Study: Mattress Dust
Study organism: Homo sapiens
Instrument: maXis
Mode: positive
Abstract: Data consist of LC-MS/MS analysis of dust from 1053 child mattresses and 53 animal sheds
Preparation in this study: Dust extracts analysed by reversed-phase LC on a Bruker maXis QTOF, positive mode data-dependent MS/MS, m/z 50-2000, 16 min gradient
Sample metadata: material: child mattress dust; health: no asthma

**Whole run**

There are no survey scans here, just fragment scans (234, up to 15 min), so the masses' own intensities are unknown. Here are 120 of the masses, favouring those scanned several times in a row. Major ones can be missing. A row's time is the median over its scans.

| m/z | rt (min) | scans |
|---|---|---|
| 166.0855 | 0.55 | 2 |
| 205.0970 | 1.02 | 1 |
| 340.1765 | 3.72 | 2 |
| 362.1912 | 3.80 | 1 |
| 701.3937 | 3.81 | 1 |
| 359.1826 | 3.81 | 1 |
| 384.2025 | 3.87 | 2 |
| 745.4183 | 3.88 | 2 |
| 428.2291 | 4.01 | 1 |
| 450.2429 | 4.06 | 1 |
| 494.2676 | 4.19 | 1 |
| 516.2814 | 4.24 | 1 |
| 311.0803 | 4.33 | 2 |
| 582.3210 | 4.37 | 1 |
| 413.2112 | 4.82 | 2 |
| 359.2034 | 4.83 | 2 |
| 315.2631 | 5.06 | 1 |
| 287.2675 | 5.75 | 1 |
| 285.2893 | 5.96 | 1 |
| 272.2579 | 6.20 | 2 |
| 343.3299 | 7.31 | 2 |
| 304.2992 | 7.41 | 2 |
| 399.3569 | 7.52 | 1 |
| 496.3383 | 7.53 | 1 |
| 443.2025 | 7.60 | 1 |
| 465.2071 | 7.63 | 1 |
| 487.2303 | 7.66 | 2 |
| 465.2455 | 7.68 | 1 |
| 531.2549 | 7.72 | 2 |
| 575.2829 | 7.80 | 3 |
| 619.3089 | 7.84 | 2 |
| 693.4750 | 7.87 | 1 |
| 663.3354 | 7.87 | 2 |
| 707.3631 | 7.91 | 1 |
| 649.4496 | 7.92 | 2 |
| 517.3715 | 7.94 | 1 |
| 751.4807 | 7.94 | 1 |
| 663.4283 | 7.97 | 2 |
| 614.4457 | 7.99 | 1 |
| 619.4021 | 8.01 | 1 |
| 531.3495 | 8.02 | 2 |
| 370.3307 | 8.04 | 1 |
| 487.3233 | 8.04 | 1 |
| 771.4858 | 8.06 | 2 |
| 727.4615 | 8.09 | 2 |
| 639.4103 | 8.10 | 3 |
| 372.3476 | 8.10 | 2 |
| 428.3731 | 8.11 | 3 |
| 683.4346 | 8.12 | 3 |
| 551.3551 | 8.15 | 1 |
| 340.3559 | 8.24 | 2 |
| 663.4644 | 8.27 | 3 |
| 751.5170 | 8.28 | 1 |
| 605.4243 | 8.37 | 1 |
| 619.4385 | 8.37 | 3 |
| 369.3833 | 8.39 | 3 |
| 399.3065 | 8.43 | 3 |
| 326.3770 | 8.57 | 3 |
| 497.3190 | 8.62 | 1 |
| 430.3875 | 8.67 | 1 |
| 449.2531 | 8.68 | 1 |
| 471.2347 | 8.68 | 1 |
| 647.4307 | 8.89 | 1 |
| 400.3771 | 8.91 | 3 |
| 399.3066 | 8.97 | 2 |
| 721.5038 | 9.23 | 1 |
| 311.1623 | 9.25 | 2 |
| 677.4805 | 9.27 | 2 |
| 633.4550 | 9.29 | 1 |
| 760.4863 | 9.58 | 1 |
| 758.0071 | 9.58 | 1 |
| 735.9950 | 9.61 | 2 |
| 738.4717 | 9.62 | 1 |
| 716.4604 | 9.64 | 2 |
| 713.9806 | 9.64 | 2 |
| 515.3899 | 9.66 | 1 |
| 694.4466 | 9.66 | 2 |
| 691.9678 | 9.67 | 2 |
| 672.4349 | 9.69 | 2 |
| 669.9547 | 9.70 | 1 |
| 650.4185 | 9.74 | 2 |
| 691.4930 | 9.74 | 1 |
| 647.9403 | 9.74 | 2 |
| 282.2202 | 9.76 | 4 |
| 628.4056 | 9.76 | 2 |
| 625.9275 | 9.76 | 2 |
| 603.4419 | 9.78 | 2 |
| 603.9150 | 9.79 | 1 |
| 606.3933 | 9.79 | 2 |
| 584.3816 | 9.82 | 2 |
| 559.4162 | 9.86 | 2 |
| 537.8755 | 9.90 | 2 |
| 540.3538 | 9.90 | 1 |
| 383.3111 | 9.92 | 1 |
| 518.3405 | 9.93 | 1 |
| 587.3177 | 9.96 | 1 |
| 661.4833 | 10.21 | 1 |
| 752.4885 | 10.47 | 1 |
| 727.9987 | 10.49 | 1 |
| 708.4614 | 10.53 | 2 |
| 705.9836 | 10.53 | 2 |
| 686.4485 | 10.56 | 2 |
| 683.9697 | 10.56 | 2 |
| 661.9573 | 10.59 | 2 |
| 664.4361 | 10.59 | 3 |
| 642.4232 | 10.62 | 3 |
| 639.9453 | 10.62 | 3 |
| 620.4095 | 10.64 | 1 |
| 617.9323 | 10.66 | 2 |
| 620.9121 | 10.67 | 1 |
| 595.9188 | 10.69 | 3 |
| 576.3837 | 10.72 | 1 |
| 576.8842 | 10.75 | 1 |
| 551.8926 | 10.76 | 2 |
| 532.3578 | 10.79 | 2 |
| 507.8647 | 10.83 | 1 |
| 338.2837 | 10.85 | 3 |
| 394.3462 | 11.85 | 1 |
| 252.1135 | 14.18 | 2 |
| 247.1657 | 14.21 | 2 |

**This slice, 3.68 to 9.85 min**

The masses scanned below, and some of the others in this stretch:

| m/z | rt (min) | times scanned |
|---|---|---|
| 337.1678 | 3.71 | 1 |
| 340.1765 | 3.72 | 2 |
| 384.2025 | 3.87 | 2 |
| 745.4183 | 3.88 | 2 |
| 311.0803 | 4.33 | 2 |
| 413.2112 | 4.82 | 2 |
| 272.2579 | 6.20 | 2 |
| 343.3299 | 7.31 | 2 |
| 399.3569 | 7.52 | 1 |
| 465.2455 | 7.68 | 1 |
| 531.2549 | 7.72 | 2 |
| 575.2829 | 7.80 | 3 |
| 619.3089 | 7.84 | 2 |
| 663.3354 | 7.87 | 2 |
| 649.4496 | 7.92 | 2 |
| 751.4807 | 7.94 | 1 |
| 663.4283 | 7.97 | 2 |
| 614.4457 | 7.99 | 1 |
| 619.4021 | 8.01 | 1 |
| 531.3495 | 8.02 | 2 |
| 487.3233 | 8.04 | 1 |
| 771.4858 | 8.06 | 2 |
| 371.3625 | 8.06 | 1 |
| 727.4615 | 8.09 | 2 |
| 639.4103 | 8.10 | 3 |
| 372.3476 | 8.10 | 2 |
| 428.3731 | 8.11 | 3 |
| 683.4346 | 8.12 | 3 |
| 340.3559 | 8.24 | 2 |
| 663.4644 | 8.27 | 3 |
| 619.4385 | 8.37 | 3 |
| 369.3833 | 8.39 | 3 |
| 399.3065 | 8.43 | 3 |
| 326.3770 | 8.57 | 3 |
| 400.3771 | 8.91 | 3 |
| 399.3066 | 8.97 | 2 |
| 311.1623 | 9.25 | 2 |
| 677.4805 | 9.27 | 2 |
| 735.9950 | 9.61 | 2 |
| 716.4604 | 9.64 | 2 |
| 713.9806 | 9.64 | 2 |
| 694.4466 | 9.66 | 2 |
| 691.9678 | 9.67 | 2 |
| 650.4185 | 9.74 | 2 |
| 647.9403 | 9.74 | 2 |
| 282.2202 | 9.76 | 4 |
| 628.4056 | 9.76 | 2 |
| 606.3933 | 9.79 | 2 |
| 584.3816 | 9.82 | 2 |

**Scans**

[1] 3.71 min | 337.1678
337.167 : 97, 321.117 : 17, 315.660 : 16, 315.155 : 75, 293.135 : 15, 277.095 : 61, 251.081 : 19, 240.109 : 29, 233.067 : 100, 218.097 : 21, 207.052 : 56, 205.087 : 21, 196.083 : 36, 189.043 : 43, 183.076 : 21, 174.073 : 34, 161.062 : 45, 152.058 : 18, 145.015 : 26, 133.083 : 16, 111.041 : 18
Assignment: Probably not a sample metabolite as such: calcium adduct ion, CaC17H29O4+.

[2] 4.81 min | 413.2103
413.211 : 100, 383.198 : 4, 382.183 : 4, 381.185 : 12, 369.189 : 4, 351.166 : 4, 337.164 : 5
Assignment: Tentatively Hexa(methoxymethyl)melamine, COCN(COC)c1nc(N(COC)COC)nc(N(COC)COC)n1 (C15H30N6O6, [M+Na]+). Likely class: Organonitrogen compounds.
Possible structures for C15H30N6O6 [M+Na]+ (probability):
Hexa(methoxymethyl)melamine, COCN(COC)c1nc(N(COC)COC)nc(N(COC)COC)n1 0.51
COCN(CCO)c1nc(N(COC)COC)nc(N(COC)COC)n1 0.08
COCN(COC)c1nc(N(CCO)CCO)nc(N(COC)COC)n1 0.05
not listed 0.36
Fragment ions:
413.211 precursor
383.198 C14H28N6NaO5+ loss of CH2O
381.185 C14H26N6NaO5+ loss of CH4O
351.166 C14H24N4NaO5+ loss of CH6N2O

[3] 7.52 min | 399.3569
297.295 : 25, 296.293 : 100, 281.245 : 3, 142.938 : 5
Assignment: Likely pendecamaine, CCCCCCCCCCCCCCCC(=O)NCCC[N+](C)(C)CC(=O)[O-] or a close isomer (C23H46N2O3, [M+H]+).
Fragment ions:
296.293 C19H38NO+

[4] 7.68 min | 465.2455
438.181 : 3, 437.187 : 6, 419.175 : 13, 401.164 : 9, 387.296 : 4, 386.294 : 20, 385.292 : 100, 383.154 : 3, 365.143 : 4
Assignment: Tentatively CCCCCCCCCCCCOCCOCCOCCOCCOS(=O)(=O)O or a related isomer (C20H42O8S, [M+Na]+).
Fragment ions:
385.292 C20H42NaO5+ loss of SO3

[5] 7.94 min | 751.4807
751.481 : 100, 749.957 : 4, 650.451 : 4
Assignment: Composition C36H72NaO14+; not identified further. This ion alone may not settle the call.

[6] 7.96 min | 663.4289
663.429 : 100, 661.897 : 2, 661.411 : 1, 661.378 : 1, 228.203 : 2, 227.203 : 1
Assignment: Ion formula probably C32H64NaO12+. This scan alone may not settle the call.

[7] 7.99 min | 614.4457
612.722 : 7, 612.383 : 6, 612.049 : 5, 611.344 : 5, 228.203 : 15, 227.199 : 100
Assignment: Ion C30H64NO11+, likely [M+NH4]+ of C30H60O11; structure open. This ion alone may not settle the call.
Fragment ions:
227.199 C14H27O2+

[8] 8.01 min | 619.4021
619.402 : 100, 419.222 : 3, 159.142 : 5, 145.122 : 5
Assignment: Appears at about the same time as scan 7, and the two masses fit one molecule, C30H60O11, as [M+NH4]+ there and [M+Na]+ here. So this ion is probably C30H60NaO11+.
Possible structures for C30H60O11 [M+Na]+ (probability):
CCCCCCCCCCCC(=O)OCCOCCOCCOCCOCCOCCOCCOCCOCCO 0.36
not listed 0.64
Fragment ions:
619.402 precursor
419.222 C18H36NaO9+
145.122 C8H17O2+

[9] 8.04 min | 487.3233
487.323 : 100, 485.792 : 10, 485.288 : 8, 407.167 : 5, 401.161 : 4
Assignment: Ion formula probably C24H48NaO8+. This ion alone may not settle the call.

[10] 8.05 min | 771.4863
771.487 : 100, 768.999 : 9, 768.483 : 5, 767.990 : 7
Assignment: Composition C39H72NaO13+; not identified further. This ion alone may not settle the call.

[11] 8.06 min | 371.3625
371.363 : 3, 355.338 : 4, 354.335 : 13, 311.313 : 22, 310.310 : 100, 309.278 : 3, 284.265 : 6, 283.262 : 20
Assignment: Ion C22H47N2O2+, likely [M+H]+ of C22H46N2O2; structure open.
Fragment ions:
371.363 precursor
354.335 C22H44NO2+ loss of NH3
310.310 C20H40NO+ loss of C2H7NO
283.262 C18H35O2+ loss of C4H12N2

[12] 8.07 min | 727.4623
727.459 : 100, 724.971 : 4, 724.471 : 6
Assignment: Composition C37H68NaO12+; not identified further. This ion alone may not settle the call.

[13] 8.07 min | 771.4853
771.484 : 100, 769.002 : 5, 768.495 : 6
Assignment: Composition C39H72NaO13+; not identified further. This ion alone may not settle the call.

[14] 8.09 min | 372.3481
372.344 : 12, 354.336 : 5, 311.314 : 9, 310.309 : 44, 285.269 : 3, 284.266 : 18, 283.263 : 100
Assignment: Ion C22H46NO3+, likely [M+H]+ of C22H45NO3; structure open.
Possible structures for C22H46NO3 [M]+ (probability):
2-hexadecanoyloxyethyl-(2-hydroxyethyl)-dimethylazanium, CCCCCCCCCCCCCCCC(=O)OCC[N+](C)(C)CCO 0.11
not listed 0.89
Fragment ions:
372.344 precursor
354.336 C22H44NO2+ loss of H2O
310.309 C20H40NO+ loss of C2H6O2
283.263 C18H35O2+ loss of C4H11NO

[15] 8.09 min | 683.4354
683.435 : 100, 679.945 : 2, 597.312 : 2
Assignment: Ion formula probably C37H63O11+. This scan alone may not settle the call.

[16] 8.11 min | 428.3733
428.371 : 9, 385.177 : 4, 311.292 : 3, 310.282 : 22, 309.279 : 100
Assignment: Tentatively CCCCCCCCC=CCCCCCCCC(=O)OCC[N+](C)(CCO)CCO or a related isomer (C25H50NO4, [M]+).
Fragment ions:
428.371 precursor
309.279 C20H37O2+

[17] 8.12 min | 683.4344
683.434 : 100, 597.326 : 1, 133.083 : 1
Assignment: Ion formula probably C37H63O11+. This scan alone may not settle the call.

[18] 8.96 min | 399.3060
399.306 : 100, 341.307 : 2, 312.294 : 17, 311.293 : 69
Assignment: Ion formula probably C21H44NaO5+. This ion alone may not settle the call.
Fragment ions:
399.306 precursor
311.293 C20H39O2+

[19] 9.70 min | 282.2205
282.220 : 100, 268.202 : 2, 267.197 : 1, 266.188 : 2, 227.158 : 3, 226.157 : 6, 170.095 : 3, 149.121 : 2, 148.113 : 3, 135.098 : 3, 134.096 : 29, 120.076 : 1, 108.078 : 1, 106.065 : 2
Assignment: [M+H]+ of C20H27N, probably DBDPA, CC(C)(C)c1ccc(Nc2ccc(C(C)(C)C)cc2)cc1. Likely class: Benzene and substituted derivatives.
Possible structures for C20H27N [M+H]+ (probability):
DBDPA, CC(C)(C)c1ccc(Nc2ccc(C(C)(C)C)cc2)cc1 0.82
not listed 0.18
Fragment ions:
282.220 precursor
266.188 C19H24N+ loss of CH4
226.157 C16H20N+ (*c1ccc(Nc2ccc(C(C)(C)C)cc2)cc1)
170.095 C12H12N+
148.113 C10H14N+ (*Nc1ccc(C(C)(C)C)cc1)
134.096 C9H12N+
106.065 C7H8N+

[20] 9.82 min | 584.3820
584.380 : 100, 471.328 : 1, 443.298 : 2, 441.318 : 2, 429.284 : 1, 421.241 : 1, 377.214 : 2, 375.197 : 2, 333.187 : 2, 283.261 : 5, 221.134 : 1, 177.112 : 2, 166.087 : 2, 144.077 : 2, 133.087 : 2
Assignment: Formula candidates: C31H54NO9+, score 0.12. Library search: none.

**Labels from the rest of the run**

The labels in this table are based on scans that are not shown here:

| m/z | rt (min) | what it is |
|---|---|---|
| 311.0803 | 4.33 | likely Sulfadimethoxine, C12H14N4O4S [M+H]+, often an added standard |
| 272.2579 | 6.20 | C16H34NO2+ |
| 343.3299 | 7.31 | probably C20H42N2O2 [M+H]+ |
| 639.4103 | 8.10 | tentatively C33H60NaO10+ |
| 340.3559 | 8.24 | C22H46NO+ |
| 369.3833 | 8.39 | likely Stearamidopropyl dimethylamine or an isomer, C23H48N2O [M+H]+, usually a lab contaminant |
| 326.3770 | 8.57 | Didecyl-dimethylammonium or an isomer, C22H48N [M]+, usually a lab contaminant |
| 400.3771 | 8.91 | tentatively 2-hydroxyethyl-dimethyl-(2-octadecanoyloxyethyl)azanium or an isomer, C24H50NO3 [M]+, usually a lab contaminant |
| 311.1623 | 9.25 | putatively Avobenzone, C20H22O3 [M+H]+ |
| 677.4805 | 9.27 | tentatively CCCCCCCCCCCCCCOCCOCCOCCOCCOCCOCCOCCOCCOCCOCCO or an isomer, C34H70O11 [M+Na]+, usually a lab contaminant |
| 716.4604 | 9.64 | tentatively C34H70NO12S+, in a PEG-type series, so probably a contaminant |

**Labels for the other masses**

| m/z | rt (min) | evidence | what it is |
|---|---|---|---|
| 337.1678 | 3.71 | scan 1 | probably a calcium adduct ion |
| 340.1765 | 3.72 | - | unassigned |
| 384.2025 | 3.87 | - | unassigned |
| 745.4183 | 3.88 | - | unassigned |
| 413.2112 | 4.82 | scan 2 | tentatively Hexa(methoxymethyl)melamine, C15H30N6O6 [M+Na]+, usually a lab contaminant |
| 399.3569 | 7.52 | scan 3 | likely pendecamaine or an isomer, C23H46N2O3 [M+H]+, usually a lab contaminant |
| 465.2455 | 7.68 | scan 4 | tentatively CCCCCCCCCCCCOCCOCCOCCOCCOS(=O)(=O)O or an isomer, C20H42O8S [M+Na]+, usually a lab contaminant |
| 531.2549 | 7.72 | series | likely an ethoxylated polymer, one of a series with steps of C2H4O |
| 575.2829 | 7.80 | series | likely an ethoxylated polymer, one of a series with steps of C2H4O |
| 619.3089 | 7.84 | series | likely an ethoxylated polymer, one of a series with steps of C2H4O |
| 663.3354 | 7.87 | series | likely an ethoxylated polymer, one of a series with steps of C2H4O |
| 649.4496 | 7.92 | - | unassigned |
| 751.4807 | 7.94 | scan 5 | probably C36H72NaO14+ |
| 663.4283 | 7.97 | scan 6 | tentatively C32H64NaO12+ |
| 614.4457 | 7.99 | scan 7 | probably C30H60O11 [M+NH4]+ |
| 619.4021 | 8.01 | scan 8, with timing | probably [M+Na]+ of the molecule that gives 614.4457 (C30H60O11) |
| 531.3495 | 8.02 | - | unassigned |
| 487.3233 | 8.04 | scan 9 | tentatively C24H48NaO8+ |
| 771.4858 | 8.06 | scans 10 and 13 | probably C39H72NaO13+ |
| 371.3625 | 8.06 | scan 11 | probably C22H46N2O2 [M+H]+ |
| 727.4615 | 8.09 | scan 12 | probably C37H68NaO12+ |
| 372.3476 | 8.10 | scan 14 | probably C22H45NO3 [M+H]+ |
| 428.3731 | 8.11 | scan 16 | tentatively CCCCCCCCC=CCCCCCCCC(=O)OCC[N+](C)(CCO)CCO or an isomer, C25H50NO4 [M]+, usually a lab contaminant |
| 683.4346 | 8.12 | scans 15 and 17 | tentatively C37H63O11+ |
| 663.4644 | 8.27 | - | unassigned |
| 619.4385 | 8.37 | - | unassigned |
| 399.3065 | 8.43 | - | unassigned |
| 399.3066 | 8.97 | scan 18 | tentatively C21H44NaO5+ |
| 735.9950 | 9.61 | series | likely an ethoxylated polymer, one of a series with steps of C2H4O |
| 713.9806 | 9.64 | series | likely an ethoxylated polymer, one of a series with steps of C2H4O |
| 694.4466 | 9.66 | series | likely an ethoxylated polymer, one of a series with steps of C2H4O |
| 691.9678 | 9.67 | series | likely an ethoxylated polymer, one of a series with steps of C2H4O |
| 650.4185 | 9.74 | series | likely an ethoxylated polymer, one of a series with steps of C2H4O |
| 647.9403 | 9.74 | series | likely an ethoxylated polymer, one of a series with steps of C2H4O |
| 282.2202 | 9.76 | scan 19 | likely DBDPA, C20H27N [M+H]+, usually a lab contaminant |
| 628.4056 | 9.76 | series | likely an ethoxylated polymer, one of a series with steps of C2H4O |
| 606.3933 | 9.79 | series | likely an ethoxylated polymer, one of a series with steps of C2H4O |
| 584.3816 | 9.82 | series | likely an ethoxylated polymer, one of a series with steps of C2H4O |

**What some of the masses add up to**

- At 7.99 min, 2 masses probably come from one molecule, C30H60O11: 614.4457 [M+NH4]+ and 619.4021 [M+Na]+.